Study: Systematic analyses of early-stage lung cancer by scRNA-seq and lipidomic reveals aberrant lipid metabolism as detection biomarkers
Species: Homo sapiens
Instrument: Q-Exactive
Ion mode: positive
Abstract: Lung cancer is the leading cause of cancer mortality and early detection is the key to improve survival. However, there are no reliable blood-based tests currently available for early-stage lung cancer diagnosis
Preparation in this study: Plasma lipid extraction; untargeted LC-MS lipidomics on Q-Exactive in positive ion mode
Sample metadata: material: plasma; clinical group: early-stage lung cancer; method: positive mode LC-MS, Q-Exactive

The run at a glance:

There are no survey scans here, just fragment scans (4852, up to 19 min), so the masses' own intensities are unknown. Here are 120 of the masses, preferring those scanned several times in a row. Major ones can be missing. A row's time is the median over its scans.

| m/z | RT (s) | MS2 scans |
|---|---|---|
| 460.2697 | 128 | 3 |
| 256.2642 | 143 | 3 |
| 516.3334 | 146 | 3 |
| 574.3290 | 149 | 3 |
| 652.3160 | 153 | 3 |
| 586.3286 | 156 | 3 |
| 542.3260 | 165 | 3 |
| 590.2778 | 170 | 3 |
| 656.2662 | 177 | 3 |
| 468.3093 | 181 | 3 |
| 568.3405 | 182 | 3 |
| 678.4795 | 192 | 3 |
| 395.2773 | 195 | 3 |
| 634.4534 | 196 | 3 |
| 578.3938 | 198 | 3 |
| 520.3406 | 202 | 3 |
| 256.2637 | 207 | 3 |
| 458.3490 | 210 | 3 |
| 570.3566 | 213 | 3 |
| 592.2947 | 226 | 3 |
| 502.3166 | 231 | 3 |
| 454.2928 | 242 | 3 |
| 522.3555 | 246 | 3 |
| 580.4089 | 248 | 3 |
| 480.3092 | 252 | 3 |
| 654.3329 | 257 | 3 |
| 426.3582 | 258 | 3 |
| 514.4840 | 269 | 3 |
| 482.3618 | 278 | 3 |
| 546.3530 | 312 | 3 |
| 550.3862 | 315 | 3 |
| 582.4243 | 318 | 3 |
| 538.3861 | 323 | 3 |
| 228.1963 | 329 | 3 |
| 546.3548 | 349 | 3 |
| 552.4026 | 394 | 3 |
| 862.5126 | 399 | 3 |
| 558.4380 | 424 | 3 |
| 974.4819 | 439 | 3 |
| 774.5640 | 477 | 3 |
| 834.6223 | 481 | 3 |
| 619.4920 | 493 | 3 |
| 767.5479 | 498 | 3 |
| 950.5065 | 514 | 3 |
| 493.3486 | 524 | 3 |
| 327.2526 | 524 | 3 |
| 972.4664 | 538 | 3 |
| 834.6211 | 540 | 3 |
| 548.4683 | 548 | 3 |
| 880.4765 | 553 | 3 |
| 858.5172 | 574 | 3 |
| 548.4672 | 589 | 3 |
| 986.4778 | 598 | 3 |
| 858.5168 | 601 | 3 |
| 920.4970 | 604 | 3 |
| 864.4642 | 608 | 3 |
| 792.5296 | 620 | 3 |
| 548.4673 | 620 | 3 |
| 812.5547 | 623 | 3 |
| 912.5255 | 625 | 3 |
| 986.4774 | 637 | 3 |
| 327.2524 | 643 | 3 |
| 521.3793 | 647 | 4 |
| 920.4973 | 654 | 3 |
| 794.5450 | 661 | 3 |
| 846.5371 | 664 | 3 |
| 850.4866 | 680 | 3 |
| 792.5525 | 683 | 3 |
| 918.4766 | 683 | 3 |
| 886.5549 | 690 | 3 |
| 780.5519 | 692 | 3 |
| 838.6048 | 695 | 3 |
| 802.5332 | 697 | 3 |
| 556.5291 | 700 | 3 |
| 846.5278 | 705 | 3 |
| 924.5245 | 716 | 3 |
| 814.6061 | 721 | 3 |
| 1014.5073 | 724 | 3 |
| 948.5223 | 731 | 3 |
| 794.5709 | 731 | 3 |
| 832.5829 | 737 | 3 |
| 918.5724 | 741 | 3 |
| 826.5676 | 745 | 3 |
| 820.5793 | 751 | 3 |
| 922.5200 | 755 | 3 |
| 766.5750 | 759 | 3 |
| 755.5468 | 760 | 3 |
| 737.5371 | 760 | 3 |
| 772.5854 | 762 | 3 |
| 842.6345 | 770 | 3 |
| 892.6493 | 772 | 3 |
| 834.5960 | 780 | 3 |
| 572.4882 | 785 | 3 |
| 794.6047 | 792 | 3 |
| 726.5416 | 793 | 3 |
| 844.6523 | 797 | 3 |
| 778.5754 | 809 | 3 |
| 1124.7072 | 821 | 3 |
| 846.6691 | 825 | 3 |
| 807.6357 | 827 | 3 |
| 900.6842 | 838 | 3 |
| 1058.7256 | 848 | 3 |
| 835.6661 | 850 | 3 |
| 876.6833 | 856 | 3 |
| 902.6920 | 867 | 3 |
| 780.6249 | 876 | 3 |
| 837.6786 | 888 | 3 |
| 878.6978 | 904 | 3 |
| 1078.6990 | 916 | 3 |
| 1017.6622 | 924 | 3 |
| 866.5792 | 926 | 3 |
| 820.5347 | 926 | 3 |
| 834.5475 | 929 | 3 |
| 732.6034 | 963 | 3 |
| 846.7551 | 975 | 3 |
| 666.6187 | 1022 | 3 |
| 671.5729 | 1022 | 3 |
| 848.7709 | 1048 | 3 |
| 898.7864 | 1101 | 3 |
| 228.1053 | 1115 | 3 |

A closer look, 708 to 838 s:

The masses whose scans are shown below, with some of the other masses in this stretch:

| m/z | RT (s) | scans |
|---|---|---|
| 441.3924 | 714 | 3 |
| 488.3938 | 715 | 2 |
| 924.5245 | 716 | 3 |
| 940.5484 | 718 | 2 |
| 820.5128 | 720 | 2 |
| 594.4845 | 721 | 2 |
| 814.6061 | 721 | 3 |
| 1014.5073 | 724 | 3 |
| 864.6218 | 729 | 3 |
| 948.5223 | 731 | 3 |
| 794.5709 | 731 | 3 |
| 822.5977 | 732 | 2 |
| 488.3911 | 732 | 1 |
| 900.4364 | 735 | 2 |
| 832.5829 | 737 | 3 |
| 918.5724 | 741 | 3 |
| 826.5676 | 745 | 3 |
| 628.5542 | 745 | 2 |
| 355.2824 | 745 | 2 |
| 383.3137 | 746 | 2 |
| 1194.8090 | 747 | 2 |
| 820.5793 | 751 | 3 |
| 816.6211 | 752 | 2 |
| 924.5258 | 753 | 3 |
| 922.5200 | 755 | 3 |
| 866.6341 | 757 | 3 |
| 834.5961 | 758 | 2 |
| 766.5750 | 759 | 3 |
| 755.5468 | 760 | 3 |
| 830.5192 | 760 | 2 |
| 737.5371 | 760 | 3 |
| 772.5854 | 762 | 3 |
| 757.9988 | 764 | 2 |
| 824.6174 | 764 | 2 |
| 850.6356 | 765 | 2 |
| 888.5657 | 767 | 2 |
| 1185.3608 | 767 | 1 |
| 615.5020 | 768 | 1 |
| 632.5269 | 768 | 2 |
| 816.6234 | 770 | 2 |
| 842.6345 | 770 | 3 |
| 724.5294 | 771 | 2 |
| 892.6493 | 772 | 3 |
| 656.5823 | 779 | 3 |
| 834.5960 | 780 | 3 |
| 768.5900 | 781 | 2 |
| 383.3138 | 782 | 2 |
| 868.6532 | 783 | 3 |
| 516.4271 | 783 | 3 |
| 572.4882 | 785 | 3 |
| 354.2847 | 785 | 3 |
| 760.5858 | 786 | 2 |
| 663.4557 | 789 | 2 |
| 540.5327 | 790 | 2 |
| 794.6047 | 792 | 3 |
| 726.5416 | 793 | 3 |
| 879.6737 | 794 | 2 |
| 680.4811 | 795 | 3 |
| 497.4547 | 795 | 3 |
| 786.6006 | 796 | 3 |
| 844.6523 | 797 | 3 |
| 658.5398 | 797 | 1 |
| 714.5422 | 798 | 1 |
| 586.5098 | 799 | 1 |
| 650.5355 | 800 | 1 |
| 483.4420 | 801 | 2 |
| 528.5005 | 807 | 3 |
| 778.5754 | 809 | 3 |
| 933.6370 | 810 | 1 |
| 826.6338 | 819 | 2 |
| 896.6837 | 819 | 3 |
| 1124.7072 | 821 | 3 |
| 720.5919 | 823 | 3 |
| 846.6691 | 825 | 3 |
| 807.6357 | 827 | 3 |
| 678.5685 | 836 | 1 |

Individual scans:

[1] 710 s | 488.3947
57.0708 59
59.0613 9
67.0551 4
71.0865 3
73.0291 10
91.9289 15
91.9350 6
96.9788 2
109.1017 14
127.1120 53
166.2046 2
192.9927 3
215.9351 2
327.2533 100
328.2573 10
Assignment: Best ion formula, uncertain: C27H54NO6+.

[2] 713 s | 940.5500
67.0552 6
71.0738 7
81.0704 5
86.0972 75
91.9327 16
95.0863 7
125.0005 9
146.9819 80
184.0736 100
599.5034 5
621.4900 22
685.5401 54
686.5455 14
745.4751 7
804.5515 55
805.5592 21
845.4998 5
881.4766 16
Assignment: Precursor loses C3H9N to 881.4766. Fragments with one fitting formula: 95.0863 C7H11+, 86.0972 C5H12N+, 67.0552 C5H7+. Formula: undetermined. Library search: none.

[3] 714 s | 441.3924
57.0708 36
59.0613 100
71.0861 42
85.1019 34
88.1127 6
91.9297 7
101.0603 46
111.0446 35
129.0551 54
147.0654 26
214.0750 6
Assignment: Fragment formulas: 129.0551 C6H9O3+, 101.0603 C5H9O2+, 71.0861 C5H11+. Ion C27H53O4+, likely [M+H]+ of C27H52O4; structure open. (p = 0.90). Likely class: Fatty Acyls.
Chance of each structure for C27H52O4 [M+H]+:
  CCCCCCCCCCCCCOC(=O)CCCCC(=O)OCCCCCCCC (in silico) 0.14
  not listed 0.86

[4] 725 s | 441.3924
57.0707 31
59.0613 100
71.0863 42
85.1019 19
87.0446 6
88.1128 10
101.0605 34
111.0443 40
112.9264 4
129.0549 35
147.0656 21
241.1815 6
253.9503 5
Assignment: Ion C27H53O4+, likely [M+H]+ of C27H52O4; structure open. (p = 0.90). Likely class: Fatty Acyls.
Chance of each structure for C27H52O4 [M+H]+:
  CCCCCCCCCCCCCOC(=O)CCCCC(=O)OCCCCCCCC (in silico) 0.14
  not listed 0.86

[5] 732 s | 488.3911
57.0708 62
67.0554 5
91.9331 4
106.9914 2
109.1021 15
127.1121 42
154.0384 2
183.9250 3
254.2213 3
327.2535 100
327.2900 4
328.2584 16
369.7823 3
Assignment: Assigned ions: 327.2535 C19H35O4+, 127.1121 C8H15O+, 109.1021 C8H13+, 57.0708 C4H9+. Best ion formula, uncertain: C27H54NO6+.

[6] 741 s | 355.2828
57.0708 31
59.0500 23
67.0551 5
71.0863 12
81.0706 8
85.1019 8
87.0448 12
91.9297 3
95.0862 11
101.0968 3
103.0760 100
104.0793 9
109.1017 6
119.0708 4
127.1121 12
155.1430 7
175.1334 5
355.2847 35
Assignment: Ion formula C21H39O4+; adduct and structure open. This scan alone may not settle the call. (p = 0.94)

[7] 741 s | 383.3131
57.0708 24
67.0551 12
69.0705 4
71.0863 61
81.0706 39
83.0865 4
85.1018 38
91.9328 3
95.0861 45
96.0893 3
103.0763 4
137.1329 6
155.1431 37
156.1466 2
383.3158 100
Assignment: Peaks explained: 155.1431 C10H19O+, 95.0861 C7H11+, 85.1018 C6H13+, 81.0706 C6H9+, 71.0863 C5H11+, 57.0708 C4H9+. Best ion formula, uncertain: C23H43O4+.

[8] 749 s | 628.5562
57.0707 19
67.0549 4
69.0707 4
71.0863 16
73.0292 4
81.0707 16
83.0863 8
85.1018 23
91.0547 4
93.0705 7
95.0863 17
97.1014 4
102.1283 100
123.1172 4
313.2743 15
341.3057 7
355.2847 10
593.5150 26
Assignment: Ion formula C37H74NO6+; adduct and structure open. This scan alone may not settle the call. (p = 0.91)

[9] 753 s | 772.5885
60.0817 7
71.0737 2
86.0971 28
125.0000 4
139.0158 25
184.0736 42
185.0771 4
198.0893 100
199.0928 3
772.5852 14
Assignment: Fragment formulas: 198.0893 C6H17NO4P+, 139.0158 C3H8O4P+, 125.0000 C2H6O4P+, 86.0971 C5H12N+. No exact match. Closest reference: PC 34:2 ([M+H]+ 758.5694), shifted by +14.0157 (+CH2). Ion C43H83NO8P+, neutral C43H82NO8P. Probably one more CH2 (methylated form or homolog); the site is not known. The formula is firmer than the structure.

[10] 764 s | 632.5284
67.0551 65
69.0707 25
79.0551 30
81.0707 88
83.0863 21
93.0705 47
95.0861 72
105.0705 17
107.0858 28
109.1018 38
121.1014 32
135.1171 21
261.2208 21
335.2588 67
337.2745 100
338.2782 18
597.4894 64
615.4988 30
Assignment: Fragments are those of a diacylglycerol. Mass fits DG 18:2_18:3, C39H66O5, as [M+NH4]+. Chain lengths come from the fragments; sn-positions and double-bond positions are open.

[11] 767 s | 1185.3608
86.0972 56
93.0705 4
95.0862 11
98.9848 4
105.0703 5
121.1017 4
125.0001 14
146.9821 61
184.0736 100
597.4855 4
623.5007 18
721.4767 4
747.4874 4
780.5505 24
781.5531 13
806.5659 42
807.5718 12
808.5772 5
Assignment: Fragments with one fitting formula: 95.0862 C7H11+, 86.0972 C5H12N+. Formula: undetermined. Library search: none.

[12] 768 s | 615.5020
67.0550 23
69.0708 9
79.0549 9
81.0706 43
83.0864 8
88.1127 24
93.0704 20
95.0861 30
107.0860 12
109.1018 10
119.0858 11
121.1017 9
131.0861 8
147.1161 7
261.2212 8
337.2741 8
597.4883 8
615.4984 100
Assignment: Appears at about the same time as scan 10, and together they fit one molecule, C39H66O5, as [M+NH4]+ there and [M+H]+ here. So this ion is probably C39H67O5+.

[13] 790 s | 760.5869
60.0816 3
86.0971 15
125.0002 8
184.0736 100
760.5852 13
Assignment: [M+H]+ of PC 34:1, C42H82NO8P (rule-based lipid annotation). Only the total of carbons and double bonds is known.

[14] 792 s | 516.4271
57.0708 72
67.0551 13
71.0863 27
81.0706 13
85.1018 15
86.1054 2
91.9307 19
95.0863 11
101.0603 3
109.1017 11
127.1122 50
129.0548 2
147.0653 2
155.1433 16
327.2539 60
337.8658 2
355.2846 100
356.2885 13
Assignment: Ion C29H58NO6+, likely [M+NH4]+ of C29H54O6; structure open. (p = 0.97) Likely class: Glycerolipids.

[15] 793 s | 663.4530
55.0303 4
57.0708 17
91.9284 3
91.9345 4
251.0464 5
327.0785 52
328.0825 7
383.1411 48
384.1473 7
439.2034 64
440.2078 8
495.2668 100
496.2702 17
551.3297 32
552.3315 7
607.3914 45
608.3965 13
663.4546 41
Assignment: Peaks explained: 607.3914 C38H56O4P+, 551.3297 C34H48O4P+, 495.2668 C30H40O4P+, 439.2034 C26H32O4P+, 383.1411 C22H24O4P+, 327.0785 C18H16O4P+. [M+H]+, C42H63O4P, CC(C)(C)c1ccc(OP(=O)(Oc2ccc(C(C)(C)C)cc2C(C)(C)C)Oc2ccc(C(C)(C)C)cc2C(C)(C)C)c(C(C)(C)C)c1, Tris(2,4-di-tert-butylphenyl)phosphate [level 2] Regioisomers cannot be ruled out by MS2. Belongs to Organic acids and derivatives > Organic phosphoric acids and derivatives.

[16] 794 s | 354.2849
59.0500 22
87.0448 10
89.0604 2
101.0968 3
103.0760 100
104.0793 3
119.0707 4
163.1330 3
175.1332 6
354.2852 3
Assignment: Ion C17H40NO6+, likely [M+NH4]+ of C17H36O6; structure open. (p = 0.95). Likely class: Organooxygen compounds.
Chance of each structure for C17H36O6 [M+NH4]+:
  CCCCOCCOCCOCOCCOCCOCCCC 0.42
  not listed 0.58

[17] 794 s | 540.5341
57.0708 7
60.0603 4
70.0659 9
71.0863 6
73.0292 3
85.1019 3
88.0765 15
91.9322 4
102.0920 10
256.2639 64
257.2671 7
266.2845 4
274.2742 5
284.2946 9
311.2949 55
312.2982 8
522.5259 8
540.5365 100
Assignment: Ion formula C34H70NO3+; adduct and structure open. (p = 0.98).
Chance of each structure for C34H69NO3 [M+H]+:
  2-[dodecyl(2-hydroxyethyl)amino]ethyl octadecanoate, CCCCCCCCCCCCCCCCCC(=O)OCCN(CCO)CCCCCCCCCCCC 0.14
  not listed 0.86

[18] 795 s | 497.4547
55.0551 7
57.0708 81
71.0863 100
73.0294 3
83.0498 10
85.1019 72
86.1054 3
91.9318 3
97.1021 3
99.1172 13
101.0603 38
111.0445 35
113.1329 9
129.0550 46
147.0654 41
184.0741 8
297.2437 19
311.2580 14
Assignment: Ion formula C31H61O4+; adduct and structure open. (p = 0.99) Likely class: Fatty Acyls.

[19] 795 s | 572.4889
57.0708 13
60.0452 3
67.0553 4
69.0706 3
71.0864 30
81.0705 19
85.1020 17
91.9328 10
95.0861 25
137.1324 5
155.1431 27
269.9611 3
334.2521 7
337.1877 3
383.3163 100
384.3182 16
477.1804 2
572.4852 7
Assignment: Fragments: 383.3163 C23H43O4+, 155.1431 C10H19O+, 71.0864 C5H11+. [M+NH4]+ of TG 30:0, C33H62O6 (rule-based lipid annotation).

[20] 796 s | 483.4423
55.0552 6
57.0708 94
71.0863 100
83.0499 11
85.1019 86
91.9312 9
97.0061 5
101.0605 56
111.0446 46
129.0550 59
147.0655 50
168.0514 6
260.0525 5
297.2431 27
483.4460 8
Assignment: Ion C30H59O4+, likely [M+H]+ of C30H58O4; structure open. (p = 0.98). Likely class: Fatty Acyls.
Chance of each structure for C30H58O4 [M+H]+:
  bis(10-methylundecyl) hexanedioate, CC(C)CCCCCCCCCOC(=O)CCCCC(=O)OCCCCCCCCCC(C)C 0.24
  didodecyl hexanedioate, CCCCCCCCCCCCOC(=O)CCCCC(=O)OCCCCCCCCCCCC 0.09
  bis(2-ethyldecyl) hexanedioate, CCCCCCCCC(CC)COC(=O)CCCCC(=O)OCC(CC)CCCCCCCC 0.05
  bis(2-butyloctyl) hexanedioate, CCCCCCC(CCCC)COC(=O)CCCCC(=O)OCC(CCCC)CCCCCC 0.04
  not listed 0.58

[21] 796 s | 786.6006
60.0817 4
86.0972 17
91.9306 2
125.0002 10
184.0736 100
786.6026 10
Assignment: Assigned product ions: 125.0002 C2H6O4P+, 86.0972 C5H12N+, 60.0817 C3H10N+. phosphatidylcholine; PC 36:2; C44H84NO8P; [M+H]+.

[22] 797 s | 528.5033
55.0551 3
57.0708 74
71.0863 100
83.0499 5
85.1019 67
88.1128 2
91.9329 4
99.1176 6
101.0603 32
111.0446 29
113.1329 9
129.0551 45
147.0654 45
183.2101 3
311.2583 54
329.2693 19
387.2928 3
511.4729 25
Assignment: Ion C32H66NO4+, likely [M+NH4]+ of C32H62O4; structure open. (p = 0.99). Likely class: Fatty Acyls.
Chance of each structure for C32H62O4 [M+NH4]+:
  bis(11-methyldodecyl) hexanedioate, CC(C)CCCCCCCCCCOC(=O)CCCCC(=O)OCCCCCCCCCCC(C)C 0.23
  ditridecyl hexanedioate, CCCCCCCCCCCCCOC(=O)CCCCC(=O)OCCCCCCCCCCCCC 0.06
  bis(3-butylnonyl) hexanedioate, CCCCCCC(CCCC)CCOC(=O)CCCCC(=O)OCCC(CCCC)CCCCCC 0.05
  not listed 0.66

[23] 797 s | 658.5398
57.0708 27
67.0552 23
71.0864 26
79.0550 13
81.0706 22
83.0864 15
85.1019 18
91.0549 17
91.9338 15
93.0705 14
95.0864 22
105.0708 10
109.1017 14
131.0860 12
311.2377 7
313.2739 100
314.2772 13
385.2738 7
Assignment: Level 3: DG 16:0_22:6 | C41H68O5 | [M+NH4]+.

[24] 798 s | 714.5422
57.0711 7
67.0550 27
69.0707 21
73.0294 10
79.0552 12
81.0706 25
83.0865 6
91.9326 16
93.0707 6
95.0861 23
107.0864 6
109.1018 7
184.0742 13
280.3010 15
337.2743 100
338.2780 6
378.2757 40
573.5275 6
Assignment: Fragments: 378.2757 C19H41NO4P+, 337.2743 C21H37O3+, 95.0861 C7H11+, 81.0706 C6H9+, 69.0707 C5H9+, 67.0550 C5H7+. Ion formula C40H77NO7P+; adduct and structure open. (p = 0.98) Likely class: Glycerophospholipids.

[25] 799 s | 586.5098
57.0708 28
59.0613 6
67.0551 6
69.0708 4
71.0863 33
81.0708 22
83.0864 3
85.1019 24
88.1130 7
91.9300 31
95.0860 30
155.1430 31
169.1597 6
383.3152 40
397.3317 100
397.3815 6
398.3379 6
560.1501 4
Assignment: Fragment formulas: 397.3317 C24H45O4+, 383.3152 C23H43O4+, 71.0863 C5H11+. Ion C34H68NO6+, likely [M+NH4]+ of C34H64O6; structure open. (p = 0.99) Likely class: Glycerolipids.

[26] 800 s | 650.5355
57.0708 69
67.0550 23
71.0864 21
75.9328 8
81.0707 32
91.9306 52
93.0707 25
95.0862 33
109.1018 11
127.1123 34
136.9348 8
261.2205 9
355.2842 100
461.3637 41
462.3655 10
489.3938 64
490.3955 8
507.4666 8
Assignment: Level 3: TG 36:3 | C39H68O6 | [M+NH4]+.

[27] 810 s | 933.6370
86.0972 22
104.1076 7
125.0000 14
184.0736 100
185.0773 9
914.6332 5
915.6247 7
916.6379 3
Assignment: Fragments with one fitting formula: 104.1076 C5H14NO+, 86.0972 C5H12N+. Formula: undetermined. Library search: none.

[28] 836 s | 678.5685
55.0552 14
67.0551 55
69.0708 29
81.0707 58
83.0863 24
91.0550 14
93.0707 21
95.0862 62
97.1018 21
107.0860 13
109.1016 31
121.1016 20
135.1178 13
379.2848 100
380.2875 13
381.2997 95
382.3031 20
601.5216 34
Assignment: Best ion formula, uncertain: C41H76NO6+.

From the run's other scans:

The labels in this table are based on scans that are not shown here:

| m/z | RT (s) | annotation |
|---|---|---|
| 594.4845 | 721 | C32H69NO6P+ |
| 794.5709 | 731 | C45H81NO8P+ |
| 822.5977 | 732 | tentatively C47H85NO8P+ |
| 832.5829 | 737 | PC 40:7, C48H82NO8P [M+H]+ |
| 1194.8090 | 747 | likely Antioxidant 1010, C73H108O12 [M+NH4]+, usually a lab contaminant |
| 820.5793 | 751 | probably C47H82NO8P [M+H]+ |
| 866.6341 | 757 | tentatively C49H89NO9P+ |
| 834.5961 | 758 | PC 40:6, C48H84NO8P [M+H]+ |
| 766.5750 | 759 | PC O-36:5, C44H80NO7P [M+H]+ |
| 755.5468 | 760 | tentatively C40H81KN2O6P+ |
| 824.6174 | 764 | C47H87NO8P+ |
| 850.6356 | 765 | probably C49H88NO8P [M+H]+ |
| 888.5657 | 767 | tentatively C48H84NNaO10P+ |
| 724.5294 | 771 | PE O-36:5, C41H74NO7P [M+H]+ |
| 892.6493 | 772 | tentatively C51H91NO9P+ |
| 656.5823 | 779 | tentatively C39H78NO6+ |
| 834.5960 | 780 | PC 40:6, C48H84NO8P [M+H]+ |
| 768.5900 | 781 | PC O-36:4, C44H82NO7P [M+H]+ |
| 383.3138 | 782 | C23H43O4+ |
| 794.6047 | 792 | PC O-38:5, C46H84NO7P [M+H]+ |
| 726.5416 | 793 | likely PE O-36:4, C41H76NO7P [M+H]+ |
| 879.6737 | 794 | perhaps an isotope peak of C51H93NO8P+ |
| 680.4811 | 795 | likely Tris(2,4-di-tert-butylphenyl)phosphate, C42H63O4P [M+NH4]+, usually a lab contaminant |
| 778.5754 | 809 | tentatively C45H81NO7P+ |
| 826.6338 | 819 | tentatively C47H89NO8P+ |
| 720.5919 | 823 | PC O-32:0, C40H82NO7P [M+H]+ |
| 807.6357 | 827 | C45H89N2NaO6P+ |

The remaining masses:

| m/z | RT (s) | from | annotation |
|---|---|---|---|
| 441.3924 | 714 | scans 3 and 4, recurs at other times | probably C27H52O4 [M+H]+ (perhaps background, or a peak's tail) |
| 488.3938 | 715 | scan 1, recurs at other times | tentatively C27H54NO6+ (perhaps background, or a peak's tail) |
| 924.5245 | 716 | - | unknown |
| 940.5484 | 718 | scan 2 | unknown |
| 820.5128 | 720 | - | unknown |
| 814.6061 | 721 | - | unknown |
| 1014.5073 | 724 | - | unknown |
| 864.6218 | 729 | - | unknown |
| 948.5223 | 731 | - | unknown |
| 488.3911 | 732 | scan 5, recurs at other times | tentatively C27H54NO6+ (perhaps background, or a peak's tail) |
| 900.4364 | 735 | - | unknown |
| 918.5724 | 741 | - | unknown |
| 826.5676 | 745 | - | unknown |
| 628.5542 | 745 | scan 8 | probably C37H74NO6+ |
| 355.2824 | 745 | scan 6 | probably C21H39O4+ |
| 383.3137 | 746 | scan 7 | tentatively C23H43O4+ |
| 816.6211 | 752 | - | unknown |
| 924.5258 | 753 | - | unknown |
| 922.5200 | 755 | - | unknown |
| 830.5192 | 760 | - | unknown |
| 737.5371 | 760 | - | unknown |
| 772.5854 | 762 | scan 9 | probably C43H82NO8P [M+H]+ |
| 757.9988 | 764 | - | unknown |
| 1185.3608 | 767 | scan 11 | unknown |
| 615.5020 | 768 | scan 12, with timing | probably [M+H]+ of the molecule that gives 632.5269 (DG 18:2_18:3) |
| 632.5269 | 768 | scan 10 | DG 18:2_18:3, C39H66O5 [M+NH4]+ |
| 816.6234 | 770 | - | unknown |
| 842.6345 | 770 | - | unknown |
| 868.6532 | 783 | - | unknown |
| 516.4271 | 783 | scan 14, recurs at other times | probably C29H54O6 [M+NH4]+ (perhaps background, or a peak's tail) |
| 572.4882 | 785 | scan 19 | TG 30:0, C33H62O6 [M+NH4]+ |
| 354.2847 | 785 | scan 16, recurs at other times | probably C17H36O6 [M+NH4]+ (perhaps background, or a peak's tail) |
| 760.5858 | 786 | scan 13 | PC 34:1, C42H82NO8P [M+H]+ |
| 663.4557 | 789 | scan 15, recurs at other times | putatively Tris(2,4-di-tert-butylphenyl)phosphate, C42H63O4P [M+H]+, usually a lab contaminant (perhaps background, or a peak's tail) |
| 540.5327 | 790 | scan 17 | C34H70NO3+ |
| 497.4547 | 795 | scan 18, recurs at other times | C31H61O4+ (perhaps background, or a peak's tail) |
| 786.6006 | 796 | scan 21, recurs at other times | PC 36:2, C44H84NO8P [M+H]+ (perhaps background, or a peak's tail) |
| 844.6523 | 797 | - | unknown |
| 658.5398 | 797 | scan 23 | DG 16:0_22:6, C41H68O5 [M+NH4]+ |
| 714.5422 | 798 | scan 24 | C40H77NO7P+ |
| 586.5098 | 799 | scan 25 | probably C34H64O6 [M+NH4]+ |
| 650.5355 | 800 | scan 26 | TG 36:3, C39H68O6 [M+NH4]+ |
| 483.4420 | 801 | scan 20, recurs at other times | probably C30H58O4 [M+H]+ (perhaps background, or a peak's tail) |
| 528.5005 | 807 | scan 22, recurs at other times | probably C32H62O4 [M+NH4]+ (perhaps background, or a peak's tail) |
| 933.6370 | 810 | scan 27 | unknown |
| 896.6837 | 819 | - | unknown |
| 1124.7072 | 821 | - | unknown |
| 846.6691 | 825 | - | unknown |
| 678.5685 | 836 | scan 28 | tentatively C41H76NO6+ |

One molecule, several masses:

- At 768 s, 2 masses probably come from one molecule, DG 18:2_18:3 (C39H66O5): 632.5269 [M+NH4]+ and 615.5020 [M+H]+.